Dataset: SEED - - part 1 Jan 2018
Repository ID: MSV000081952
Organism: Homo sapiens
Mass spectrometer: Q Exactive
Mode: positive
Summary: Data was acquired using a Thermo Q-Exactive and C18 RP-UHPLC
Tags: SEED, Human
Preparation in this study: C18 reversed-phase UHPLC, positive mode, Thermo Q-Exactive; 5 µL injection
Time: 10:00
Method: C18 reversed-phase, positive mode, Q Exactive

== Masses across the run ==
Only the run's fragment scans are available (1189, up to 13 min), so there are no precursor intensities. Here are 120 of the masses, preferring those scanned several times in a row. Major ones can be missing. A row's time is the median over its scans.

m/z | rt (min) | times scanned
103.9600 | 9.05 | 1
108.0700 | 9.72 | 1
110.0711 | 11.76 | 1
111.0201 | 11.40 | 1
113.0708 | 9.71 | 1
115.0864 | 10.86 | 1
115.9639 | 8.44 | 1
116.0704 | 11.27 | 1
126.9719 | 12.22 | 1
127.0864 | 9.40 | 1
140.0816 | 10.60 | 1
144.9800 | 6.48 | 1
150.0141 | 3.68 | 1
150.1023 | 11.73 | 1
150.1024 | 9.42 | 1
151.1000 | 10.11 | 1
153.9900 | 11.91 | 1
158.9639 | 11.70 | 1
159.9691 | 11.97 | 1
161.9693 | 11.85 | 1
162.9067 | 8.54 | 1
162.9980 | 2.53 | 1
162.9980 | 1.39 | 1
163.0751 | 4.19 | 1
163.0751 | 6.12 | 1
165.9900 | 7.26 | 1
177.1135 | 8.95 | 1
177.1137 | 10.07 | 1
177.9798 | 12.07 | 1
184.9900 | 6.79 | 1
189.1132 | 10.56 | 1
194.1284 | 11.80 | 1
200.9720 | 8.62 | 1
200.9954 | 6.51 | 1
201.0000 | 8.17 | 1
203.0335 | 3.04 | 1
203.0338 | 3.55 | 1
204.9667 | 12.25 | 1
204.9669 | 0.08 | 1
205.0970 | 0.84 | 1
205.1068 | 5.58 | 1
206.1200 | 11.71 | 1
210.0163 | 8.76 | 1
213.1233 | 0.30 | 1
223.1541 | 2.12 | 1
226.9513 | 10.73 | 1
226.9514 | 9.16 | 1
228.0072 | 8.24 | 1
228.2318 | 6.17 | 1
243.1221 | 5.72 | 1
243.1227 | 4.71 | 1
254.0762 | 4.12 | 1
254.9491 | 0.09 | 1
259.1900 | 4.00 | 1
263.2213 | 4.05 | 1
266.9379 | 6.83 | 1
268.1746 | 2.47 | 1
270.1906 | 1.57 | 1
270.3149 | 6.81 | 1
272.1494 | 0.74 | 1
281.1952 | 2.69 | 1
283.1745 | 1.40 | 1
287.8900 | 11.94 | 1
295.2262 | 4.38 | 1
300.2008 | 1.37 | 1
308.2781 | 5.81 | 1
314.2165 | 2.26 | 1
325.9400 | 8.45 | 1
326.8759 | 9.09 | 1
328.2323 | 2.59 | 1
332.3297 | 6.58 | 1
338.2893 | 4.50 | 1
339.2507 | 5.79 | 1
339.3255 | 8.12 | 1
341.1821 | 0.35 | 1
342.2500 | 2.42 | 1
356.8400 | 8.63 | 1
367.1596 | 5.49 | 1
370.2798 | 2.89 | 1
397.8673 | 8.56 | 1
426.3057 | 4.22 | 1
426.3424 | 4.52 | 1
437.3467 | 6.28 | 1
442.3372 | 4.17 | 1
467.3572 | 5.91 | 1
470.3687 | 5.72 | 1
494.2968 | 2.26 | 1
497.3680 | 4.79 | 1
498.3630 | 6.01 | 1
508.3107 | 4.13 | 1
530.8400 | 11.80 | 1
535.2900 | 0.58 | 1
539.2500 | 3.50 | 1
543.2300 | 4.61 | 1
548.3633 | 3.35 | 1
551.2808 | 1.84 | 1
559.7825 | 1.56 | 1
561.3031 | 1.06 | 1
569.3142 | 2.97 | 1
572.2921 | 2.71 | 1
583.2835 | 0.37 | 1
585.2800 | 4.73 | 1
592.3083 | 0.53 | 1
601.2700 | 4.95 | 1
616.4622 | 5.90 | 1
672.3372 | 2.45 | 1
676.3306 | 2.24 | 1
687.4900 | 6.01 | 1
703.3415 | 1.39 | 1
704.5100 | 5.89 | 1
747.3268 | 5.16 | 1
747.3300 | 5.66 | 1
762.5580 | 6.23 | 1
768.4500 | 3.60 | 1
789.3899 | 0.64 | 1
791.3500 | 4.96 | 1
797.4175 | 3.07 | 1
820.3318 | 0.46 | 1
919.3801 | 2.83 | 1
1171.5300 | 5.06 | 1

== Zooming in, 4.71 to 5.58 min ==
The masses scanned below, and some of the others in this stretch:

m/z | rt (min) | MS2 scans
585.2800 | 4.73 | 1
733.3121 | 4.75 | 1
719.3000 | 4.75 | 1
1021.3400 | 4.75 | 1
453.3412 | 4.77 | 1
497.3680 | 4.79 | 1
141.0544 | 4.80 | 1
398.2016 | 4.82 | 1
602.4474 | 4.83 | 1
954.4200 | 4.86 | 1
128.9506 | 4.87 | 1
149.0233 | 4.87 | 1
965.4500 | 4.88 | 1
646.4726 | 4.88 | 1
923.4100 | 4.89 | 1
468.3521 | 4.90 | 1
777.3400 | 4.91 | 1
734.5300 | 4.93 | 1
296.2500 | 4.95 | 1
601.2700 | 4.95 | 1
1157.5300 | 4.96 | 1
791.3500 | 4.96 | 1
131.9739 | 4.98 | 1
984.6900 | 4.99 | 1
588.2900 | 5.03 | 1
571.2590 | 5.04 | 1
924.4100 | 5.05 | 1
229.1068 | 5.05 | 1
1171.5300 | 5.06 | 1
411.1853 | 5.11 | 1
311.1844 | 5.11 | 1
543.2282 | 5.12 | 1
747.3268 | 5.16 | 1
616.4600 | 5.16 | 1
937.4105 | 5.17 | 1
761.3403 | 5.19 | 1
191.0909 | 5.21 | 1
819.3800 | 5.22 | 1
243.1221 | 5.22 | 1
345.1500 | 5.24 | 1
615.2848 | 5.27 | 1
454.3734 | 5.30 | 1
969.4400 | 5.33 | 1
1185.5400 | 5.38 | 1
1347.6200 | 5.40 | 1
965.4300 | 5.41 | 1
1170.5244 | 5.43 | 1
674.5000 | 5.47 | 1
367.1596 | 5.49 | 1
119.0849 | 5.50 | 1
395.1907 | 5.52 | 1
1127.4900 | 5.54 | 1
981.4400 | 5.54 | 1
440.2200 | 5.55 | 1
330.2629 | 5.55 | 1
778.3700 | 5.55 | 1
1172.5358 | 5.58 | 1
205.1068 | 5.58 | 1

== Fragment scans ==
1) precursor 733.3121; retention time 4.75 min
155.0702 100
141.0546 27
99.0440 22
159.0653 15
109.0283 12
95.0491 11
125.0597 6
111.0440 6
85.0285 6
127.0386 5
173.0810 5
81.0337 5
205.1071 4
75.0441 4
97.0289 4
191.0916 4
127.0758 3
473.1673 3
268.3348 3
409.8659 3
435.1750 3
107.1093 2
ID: Formula C30H52O20 ([M+H]+), rings plus double bonds: 5. No structure assigned.
Assigned peaks:
  75.0441 = C3H7O2+
  81.0337 = C5H5O+
  85.0285 = C4H5O2+
  95.0491 = C6H7O+
  99.0440 = C5H7O2+
  109.0283 = C6H5O2+
  111.0440 = C6H7O2+
  125.0597 = C7H9O2+
  127.0386 = C6H7O3+
  141.0546 = C7H9O3+
  155.0702 = C8H11O3+
  159.0653 = C7H11O4+
  173.0810 = C8H13O4+
  205.1071 = C9H17O5+

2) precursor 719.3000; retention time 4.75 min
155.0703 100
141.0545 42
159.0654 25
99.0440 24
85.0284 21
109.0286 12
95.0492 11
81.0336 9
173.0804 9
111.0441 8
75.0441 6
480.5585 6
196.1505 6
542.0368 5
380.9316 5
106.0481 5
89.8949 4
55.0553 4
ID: Small ions: 159.0654 C7H11O4+, 155.0703 C8H11O3+, 141.0545 C7H9O3+, 111.0441 C6H7O2+, 109.0286 C6H5O2+, 99.0440 C5H7O2+, 95.0492 C6H7O+, 85.0284 C4H5O2+, 81.0336 C5H5O+, 75.0441 C3H7O2+. Formula candidates: C47H43O7+, score 0.38.

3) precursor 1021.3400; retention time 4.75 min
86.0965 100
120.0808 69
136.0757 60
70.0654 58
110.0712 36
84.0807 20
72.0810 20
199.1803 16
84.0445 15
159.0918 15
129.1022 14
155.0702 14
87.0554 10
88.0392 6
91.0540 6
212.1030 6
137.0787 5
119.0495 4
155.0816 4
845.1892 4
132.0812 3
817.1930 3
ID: Small ions: 159.0918 C10H11N2+, 155.0702 C8H11O3+, 136.0757 C8H10NO+, 129.1022 C6H13N2O+, 120.0808 C8H10N+, 110.0712 C5H8N3+, 91.0540 C7H7+, 88.0392 C3H6NO2+, 87.0554 C3H7N2O+, 86.0965 C5H12N+, 84.0807 C5H10N+, 84.0445 C4H6NO+, 72.0810 C4H10N+, 70.0654 C4H8N+. Possible markers: 136.0757 (tyrosine immonium), 120.0808 (phenylalanine immonium), 110.0712 (histidine immonium).

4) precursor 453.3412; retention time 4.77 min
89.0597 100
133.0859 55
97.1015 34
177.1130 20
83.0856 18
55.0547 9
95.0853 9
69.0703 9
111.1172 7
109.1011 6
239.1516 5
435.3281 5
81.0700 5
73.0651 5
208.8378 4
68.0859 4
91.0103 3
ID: Ion C23H49O8+, likely [M+H]+ of C23H48O8; structure open. (p = 0.95).
Chance of each structure for C23H48O8 [M+H]+:
  0.11 OCCCCCCCCCCCOCCOCCOCCOCCOCCOCCO (in silico)
  0.05 CCCCCCCCCC(O)COCCOCCOCCOCCOCCOCCO
  0.84 not listed
Assigned peaks:
  55.0547 = C4H7+
  69.0703 = C5H9+
  73.0651 = C4H9O+
  81.0700 = C6H9+
  83.0856 = C6H11+
  89.0597 = C4H9O2+
  95.0853 = C7H11+
  97.1015 = C7H13+
  109.1011 = C8H13+
  111.1172 = C8H15+
  133.0859 = C6H13O3+
  177.1130 = C8H17O4+

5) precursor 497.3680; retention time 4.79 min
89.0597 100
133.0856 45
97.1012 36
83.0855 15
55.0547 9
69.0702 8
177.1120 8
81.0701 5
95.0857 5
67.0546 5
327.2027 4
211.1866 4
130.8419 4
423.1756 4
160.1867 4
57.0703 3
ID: Ion C25H53O9+, likely [M+H]+ of C25H52O9; structure open. (p = 0.92).
Chance of each structure for C25H52O9 [M+H]+:
  0.47 CCCCCCCCCOCCOCCOCCOCCOCCOCCOCCOCCO
  0.53 not listed
Assigned peaks:
  55.0547 = C4H7+
  67.0546 = C5H7+
  69.0702 = C5H9+
  81.0701 = C6H9+
  83.0855 = C6H11+
  89.0597 = C4H9O2+
  95.0857 = C7H11+
  97.1012 = C7H13+
  133.0856 = C6H13O3+
  177.1120 = C8H17O4+

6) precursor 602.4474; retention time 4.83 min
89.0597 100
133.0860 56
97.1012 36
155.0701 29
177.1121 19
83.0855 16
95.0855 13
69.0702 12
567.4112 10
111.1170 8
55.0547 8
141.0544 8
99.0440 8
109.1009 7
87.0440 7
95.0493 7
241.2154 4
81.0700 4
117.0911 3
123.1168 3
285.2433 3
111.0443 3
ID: Ion C29H64NO11+, likely [M+NH4]+ of C29H60O11; structure open. (p = 0.95).
Chance of each structure for C29H60O11 [M+NH4]+:
  0.17 CCCCCCCCCCCCC(OO)OCCOCCOCCOCCOCCOCCOCCOCCO
  0.12 OCCCCCCCCCCCOCCOCCOCCOCCOCCOCCOCCOCCOCCO (in silico)
  0.07 CCCCCCCCCC(O)COCCOCCOCCOCCOCCOCCOCCOCCOCCO
  0.64 not listed
Assigned peaks:
  55.0547 = C4H7+
  69.0702 = C5H9+
  83.0855 = C6H11+
  87.0440 = C4H7O2+
  89.0597 = C4H9O2+
  95.0493 = C6H7O+
  95.0855 = C7H11+
  97.1012 = C7H13+
  99.0440 = C5H7O2+
  109.1009 = C8H13+
  111.1170 = C8H15+
  133.0860 = C6H13O3+
  141.0544 = C7H9O3+
  155.0701 = C8H11O3+
  177.1121 = C8H17O4+
  567.4112 = C29H59O10+ (loss of H2O + NH3)

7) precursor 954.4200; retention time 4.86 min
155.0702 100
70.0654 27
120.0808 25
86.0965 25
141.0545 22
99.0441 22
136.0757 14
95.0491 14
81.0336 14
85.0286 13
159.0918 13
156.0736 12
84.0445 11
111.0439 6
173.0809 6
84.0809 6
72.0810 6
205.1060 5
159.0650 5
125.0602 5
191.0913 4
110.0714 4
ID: Small ions: 173.0809 C8H13O4+, 159.0918 C10H11N2+, 155.0702 C8H11O3+, 141.0545 C7H9O3+, 136.0757 C8H10NO+, 120.0808 C8H10N+, 111.0439 C6H7O2+, 99.0441 C5H7O2+, 95.0491 C6H7O+, 86.0965 C5H12N+, 85.0286 C4H5O2+, 84.0809 C5H10N+, 84.0445 C4H6NO+, 81.0336 C5H5O+, 72.0810 C4H10N+, 70.0654 C4H8N+. Possible markers: 120.0808 (phenylalanine immonium), 86.0965 (leucine or isoleucine immonium), 70.0654 (proline immonium).

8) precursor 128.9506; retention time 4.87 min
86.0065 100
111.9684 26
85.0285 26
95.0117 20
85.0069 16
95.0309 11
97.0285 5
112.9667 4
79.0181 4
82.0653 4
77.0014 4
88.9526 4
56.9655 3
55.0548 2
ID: Unassigned.

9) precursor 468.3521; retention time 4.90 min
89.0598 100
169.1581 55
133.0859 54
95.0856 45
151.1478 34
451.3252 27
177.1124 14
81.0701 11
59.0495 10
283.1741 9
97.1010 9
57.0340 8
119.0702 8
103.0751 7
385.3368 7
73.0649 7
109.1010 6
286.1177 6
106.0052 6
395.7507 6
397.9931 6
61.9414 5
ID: Losses from the precursor: NH3 to 451.3252. Formula candidates: C23H50NO8+, score 0.89. Top candidate: [M+NH4]+ of C23H46O8. If C23H50NO8+: assigned ions: 451.3252 C23H47O8+, 283.1741 C12H27O7+, 177.1124 C8H17O4+, 169.1581 C11H21O+, 151.1478 C11H19+, 133.0859 C6H13O3+, 119.0702 C5H11O3+, 109.1010 C8H13+, 103.0751 C5H11O2+, 97.1010 C7H13+, 95.0856 C7H11+, 89.0598 C4H9O2+, 81.0701 C6H9+, 73.0649 C4H9O+, 59.0495 C3H7O+, 57.0340 C3H5O+.

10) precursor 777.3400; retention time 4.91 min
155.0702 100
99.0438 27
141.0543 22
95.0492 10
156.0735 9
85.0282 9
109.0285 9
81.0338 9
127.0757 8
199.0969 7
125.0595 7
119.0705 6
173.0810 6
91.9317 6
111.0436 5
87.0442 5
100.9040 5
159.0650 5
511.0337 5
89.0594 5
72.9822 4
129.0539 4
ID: Small ions: 173.0810 C8H13O4+, 155.0702 C8H11O3+, 141.0543 C7H9O3+, 127.0757 C7H11O2+, 125.0595 C7H9O2+, 119.0705 C5H11O3+, 111.0436 C6H7O2+, 109.0285 C6H5O2+, 99.0438 C5H7O2+, 95.0492 C6H7O+, 85.0282 C4H5O2+, 81.0338 C5H5O+.

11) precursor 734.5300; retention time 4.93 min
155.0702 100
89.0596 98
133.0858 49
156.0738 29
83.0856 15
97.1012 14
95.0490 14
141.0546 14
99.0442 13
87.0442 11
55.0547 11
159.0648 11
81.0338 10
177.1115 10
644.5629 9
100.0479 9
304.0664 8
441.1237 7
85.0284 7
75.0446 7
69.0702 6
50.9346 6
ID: Small ions: 155.0702 C8H11O3+, 141.0546 C7H9O3+, 133.0858 C6H13O3+, 99.0442 C5H7O2+, 97.1012 C7H13+, 95.0490 C6H7O+, 89.0596 C4H9O2+, 87.0442 C4H7O2+, 85.0284 C4H5O2+, 83.0856 C6H11+, 81.0338 C5H5O+, 69.0702 C5H9+, 55.0547 C4H7+. Possible markers: 133.0858 (polyethylene glycol unit), 89.0596 (polyethylene glycol unit).

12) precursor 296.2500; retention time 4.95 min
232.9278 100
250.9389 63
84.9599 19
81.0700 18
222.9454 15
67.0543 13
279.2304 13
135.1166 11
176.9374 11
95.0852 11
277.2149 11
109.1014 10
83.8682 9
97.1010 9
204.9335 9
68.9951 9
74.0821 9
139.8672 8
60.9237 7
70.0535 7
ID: Likely inorganic or metal-containing ion. (p = 0.80)

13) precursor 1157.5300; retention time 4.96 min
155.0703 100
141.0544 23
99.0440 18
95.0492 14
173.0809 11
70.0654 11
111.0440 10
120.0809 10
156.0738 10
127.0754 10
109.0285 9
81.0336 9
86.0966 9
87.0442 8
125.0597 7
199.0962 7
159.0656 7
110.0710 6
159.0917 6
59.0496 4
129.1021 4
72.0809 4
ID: Small ions: 173.0809 C8H13O4+, 159.0917 C10H11N2+, 159.0656 C7H11O4+, 155.0703 C8H11O3+, 141.0544 C7H9O3+, 127.0754 C7H11O2+, 125.0597 C7H9O2+, 120.0809 C8H10N+, 111.0440 C6H7O2+, 110.0710 C5H8N3+, 109.0285 C6H5O2+, 99.0440 C5H7O2+, 95.0492 C6H7O+, 87.0442 C4H7O2+, 86.0966 C5H12N+, 81.0336 C5H5O+, 70.0654 C4H8N+.

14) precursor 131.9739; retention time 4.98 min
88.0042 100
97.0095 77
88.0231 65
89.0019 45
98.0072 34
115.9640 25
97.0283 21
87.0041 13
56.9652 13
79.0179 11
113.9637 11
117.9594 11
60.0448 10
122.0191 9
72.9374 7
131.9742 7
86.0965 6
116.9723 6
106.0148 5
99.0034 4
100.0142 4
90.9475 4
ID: Losses from the precursor: H2O to 113.9637.

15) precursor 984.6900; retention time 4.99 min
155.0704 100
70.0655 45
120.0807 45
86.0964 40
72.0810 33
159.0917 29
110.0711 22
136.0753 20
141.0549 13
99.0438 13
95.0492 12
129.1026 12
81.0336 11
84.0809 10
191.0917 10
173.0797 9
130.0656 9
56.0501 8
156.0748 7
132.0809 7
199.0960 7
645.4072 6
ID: Small ions: 159.0917 C10H11N2+, 155.0704 C8H11O3+, 141.0549 C7H9O3+, 136.0753 C8H10NO+, 132.0809 C9H10N+, 130.0656 C9H8N+, 129.1026 C6H13N2O+, 120.0807 C8H10N+, 110.0711 C5H8N3+, 99.0438 C5H7O2+, 95.0492 C6H7O+, 86.0964 C5H12N+, 84.0809 C5H10N+, 81.0336 C5H5O+, 72.0810 C4H10N+, 70.0655 C4H8N+. Possible markers: 159.0917 (tryptophan immonium), 136.0753 (tyrosine immonium), 120.0807 (phenylalanine immonium).

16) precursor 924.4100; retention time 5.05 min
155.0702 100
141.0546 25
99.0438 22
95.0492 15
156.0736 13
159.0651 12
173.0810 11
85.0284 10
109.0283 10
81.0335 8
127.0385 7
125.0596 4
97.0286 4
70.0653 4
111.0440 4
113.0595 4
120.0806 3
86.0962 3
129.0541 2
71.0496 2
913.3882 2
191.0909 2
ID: Small ions: 173.0810 C8H13O4+, 159.0651 C7H11O4+, 155.0702 C8H11O3+, 141.0546 C7H9O3+, 127.0385 C6H7O3+, 109.0283 C6H5O2+, 99.0438 C5H7O2+, 95.0492 C6H7O+, 85.0284 C4H5O2+, 81.0335 C5H5O+.

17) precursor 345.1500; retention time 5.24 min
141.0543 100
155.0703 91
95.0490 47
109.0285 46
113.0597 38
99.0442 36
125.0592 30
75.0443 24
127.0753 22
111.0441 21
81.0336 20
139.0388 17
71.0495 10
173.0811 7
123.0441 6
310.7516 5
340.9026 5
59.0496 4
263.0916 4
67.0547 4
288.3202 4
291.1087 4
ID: Small ions: 173.0811 C8H13O4+, 155.0703 C8H11O3+, 141.0543 C7H9O3+, 139.0388 C7H7O3+, 127.0753 C7H11O2+, 125.0592 C7H9O2+, 123.0441 C7H7O2+, 113.0597 C6H9O2+, 111.0441 C6H7O2+, 109.0285 C6H5O2+, 99.0442 C5H7O2+, 95.0490 C6H7O+, 81.0336 C5H5O+, 75.0443 C3H7O2+, 71.0495 C4H7O+.

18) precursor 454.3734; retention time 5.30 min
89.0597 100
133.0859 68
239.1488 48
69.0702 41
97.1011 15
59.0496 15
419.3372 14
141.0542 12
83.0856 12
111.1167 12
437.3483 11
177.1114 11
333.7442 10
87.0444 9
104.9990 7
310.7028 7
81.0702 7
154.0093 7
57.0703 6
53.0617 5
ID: Tentatively CCCCCCCCCCCOCCOCCOCCOCCOCCOCCO or a related isomer (C23H48O7, [M+NH4]+). (p = 0.52).
Assigned peaks:
  57.0703 = C4H9+
  59.0496 = C3H7O+
  69.0702 = C5H9+
  81.0702 = C6H9+
  83.0856 = C6H11+
  87.0444 = C4H7O2+
  89.0597 = C4H9O2+
  97.1011 = C7H13+
  111.1167 = C8H15+
  133.0859 = C6H13O3+
  141.0542 = C7H9O3+
  177.1114 = C8H17O4+
  239.1488 = C10H23O6+
  419.3372 = C23H47O6+ (loss of H2O + NH3)
  437.3483 = C23H49O7+ (loss of NH3)

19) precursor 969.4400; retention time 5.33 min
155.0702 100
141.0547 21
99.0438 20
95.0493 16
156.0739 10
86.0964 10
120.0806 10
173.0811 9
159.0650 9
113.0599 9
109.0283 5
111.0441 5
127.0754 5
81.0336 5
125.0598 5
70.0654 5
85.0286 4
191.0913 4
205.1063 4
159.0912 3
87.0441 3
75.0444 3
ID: Small ions: 173.0811 C8H13O4+, 159.0650 C7H11O4+, 155.0702 C8H11O3+, 141.0547 C7H9O3+, 127.0754 C7H11O2+, 120.0806 C8H10N+, 113.0599 C6H9O2+, 111.0441 C6H7O2+, 109.0283 C6H5O2+, 99.0438 C5H7O2+, 95.0493 C6H7O+, 86.0964 C5H12N+.

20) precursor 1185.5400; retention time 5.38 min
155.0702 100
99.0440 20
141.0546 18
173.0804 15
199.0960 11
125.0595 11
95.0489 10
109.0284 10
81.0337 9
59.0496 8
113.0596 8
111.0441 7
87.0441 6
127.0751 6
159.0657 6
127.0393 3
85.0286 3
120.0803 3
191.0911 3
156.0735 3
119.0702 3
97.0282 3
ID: Small ions: 155.0702 C8H11O3+, 141.0546 C7H9O3+, 127.0751 C7H11O2+, 125.0595 C7H9O2+, 113.0596 C6H9O2+, 111.0441 C6H7O2+, 109.0284 C6H5O2+, 99.0440 C5H7O2+, 95.0489 C6H7O+, 87.0441 C4H7O2+, 81.0337 C5H5O+, 59.0496 C3H7O+.

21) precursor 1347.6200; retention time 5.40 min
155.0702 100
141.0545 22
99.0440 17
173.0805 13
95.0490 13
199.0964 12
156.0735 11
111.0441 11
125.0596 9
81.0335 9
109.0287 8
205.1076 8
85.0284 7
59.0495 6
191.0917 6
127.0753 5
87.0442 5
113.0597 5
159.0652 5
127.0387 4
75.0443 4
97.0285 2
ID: Small ions: 155.0702 C8H11O3+, 141.0545 C7H9O3+, 127.0753 C7H11O2+, 125.0596 C7H9O2+, 111.0441 C6H7O2+, 109.0287 C6H5O2+, 99.0440 C5H7O2+, 95.0490 C6H7O+, 85.0284 C4H5O2+, 81.0335 C5H5O+, 59.0495 C3H7O+.

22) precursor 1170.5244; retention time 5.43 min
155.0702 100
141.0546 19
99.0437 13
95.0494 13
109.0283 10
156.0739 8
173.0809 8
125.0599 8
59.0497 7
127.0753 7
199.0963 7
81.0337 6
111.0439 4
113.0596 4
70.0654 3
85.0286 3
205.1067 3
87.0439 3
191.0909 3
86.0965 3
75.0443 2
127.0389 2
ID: Small ions: 173.0809 C8H13O4+, 155.0702 C8H11O3+, 141.0546 C7H9O3+, 127.0753 C7H11O2+, 125.0599 C7H9O2+, 109.0283 C6H5O2+, 99.0437 C5H7O2+, 95.0494 C6H7O+, 81.0337 C5H5O+, 59.0497 C3H7O+.

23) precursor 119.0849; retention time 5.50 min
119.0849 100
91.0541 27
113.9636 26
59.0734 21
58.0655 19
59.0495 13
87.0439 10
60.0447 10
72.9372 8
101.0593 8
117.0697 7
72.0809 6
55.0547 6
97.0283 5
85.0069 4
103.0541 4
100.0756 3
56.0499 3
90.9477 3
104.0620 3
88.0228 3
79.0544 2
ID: Losses from the precursor: C2H4 to 91.0541. Small ions: 117.0697 C9H9+, 103.0541 C8H7+, 91.0541 C7H7+, 79.0544 C6H7+, 55.0547 C4H7+. Possible markers: 91.0541 (benzyl or tropylium).

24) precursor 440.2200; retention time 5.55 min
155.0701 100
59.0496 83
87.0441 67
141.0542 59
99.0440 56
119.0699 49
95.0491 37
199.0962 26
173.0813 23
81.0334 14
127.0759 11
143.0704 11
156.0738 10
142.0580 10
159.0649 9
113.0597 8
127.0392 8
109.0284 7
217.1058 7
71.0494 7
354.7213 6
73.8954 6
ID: Small ions: 159.0649 C7H11O4+, 155.0701 C8H11O3+, 143.0704 C7H11O3+, 141.0542 C7H9O3+, 127.0392 C6H7O3+, 119.0699 C5H11O3+, 113.0597 C6H9O2+, 109.0284 C6H5O2+, 99.0440 C5H7O2+, 95.0491 C6H7O+, 87.0441 C4H7O2+, 81.0334 C5H5O+, 71.0494 C4H7O+, 59.0496 C3H7O+.

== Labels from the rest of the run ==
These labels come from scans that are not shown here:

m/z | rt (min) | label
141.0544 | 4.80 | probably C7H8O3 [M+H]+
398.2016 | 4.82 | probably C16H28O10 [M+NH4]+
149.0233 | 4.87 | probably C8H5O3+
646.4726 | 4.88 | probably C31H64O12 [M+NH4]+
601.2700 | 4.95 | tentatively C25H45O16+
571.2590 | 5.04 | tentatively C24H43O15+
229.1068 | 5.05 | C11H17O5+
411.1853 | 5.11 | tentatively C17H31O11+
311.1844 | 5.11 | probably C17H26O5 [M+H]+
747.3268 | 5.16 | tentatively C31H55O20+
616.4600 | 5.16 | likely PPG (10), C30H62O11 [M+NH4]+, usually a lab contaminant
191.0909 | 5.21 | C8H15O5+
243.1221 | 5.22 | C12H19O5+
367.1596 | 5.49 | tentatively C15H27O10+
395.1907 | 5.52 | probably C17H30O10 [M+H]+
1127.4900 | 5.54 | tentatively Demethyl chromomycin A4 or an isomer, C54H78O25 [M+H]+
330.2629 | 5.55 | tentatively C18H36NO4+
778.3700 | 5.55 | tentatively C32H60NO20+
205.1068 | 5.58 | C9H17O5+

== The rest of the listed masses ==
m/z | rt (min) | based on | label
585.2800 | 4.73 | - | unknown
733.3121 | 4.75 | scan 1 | probably C30H52O20 [M+H]+
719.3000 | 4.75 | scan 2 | unknown
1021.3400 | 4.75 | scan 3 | unknown
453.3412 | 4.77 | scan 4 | probably C23H48O8 [M+H]+, in a PEG-type series, so probably a contaminant
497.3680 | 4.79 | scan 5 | probably C25H52O9 [M+H]+, in a PEG-type series, so probably a contaminant
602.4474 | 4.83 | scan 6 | probably C29H60O11 [M+NH4]+
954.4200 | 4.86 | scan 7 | unknown
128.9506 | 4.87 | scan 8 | unknown
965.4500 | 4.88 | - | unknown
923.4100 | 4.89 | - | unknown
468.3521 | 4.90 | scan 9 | unknown
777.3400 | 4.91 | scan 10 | unknown
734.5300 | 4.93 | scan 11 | unknown
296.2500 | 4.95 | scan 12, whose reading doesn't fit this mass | unknown
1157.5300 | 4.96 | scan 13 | unknown
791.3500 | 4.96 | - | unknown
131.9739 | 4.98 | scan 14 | unknown
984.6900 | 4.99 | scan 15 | unknown
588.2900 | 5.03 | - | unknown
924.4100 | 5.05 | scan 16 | unknown
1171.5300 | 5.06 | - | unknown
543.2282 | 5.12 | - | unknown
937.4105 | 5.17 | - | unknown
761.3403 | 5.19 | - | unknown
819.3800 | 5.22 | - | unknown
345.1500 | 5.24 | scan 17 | unknown
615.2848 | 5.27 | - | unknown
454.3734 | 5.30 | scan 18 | tentatively CCCCCCCCCCCOCCOCCOCCOCCOCCOCCO or an isomer, C23H48O7 [M+NH4]+, usually a lab contaminant
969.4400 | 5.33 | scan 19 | unknown
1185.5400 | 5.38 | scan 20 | unknown
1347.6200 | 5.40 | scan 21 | unknown
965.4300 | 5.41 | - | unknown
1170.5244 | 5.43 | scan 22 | unknown
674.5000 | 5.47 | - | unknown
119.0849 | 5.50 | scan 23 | unknown
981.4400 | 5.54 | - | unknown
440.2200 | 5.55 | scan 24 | unknown
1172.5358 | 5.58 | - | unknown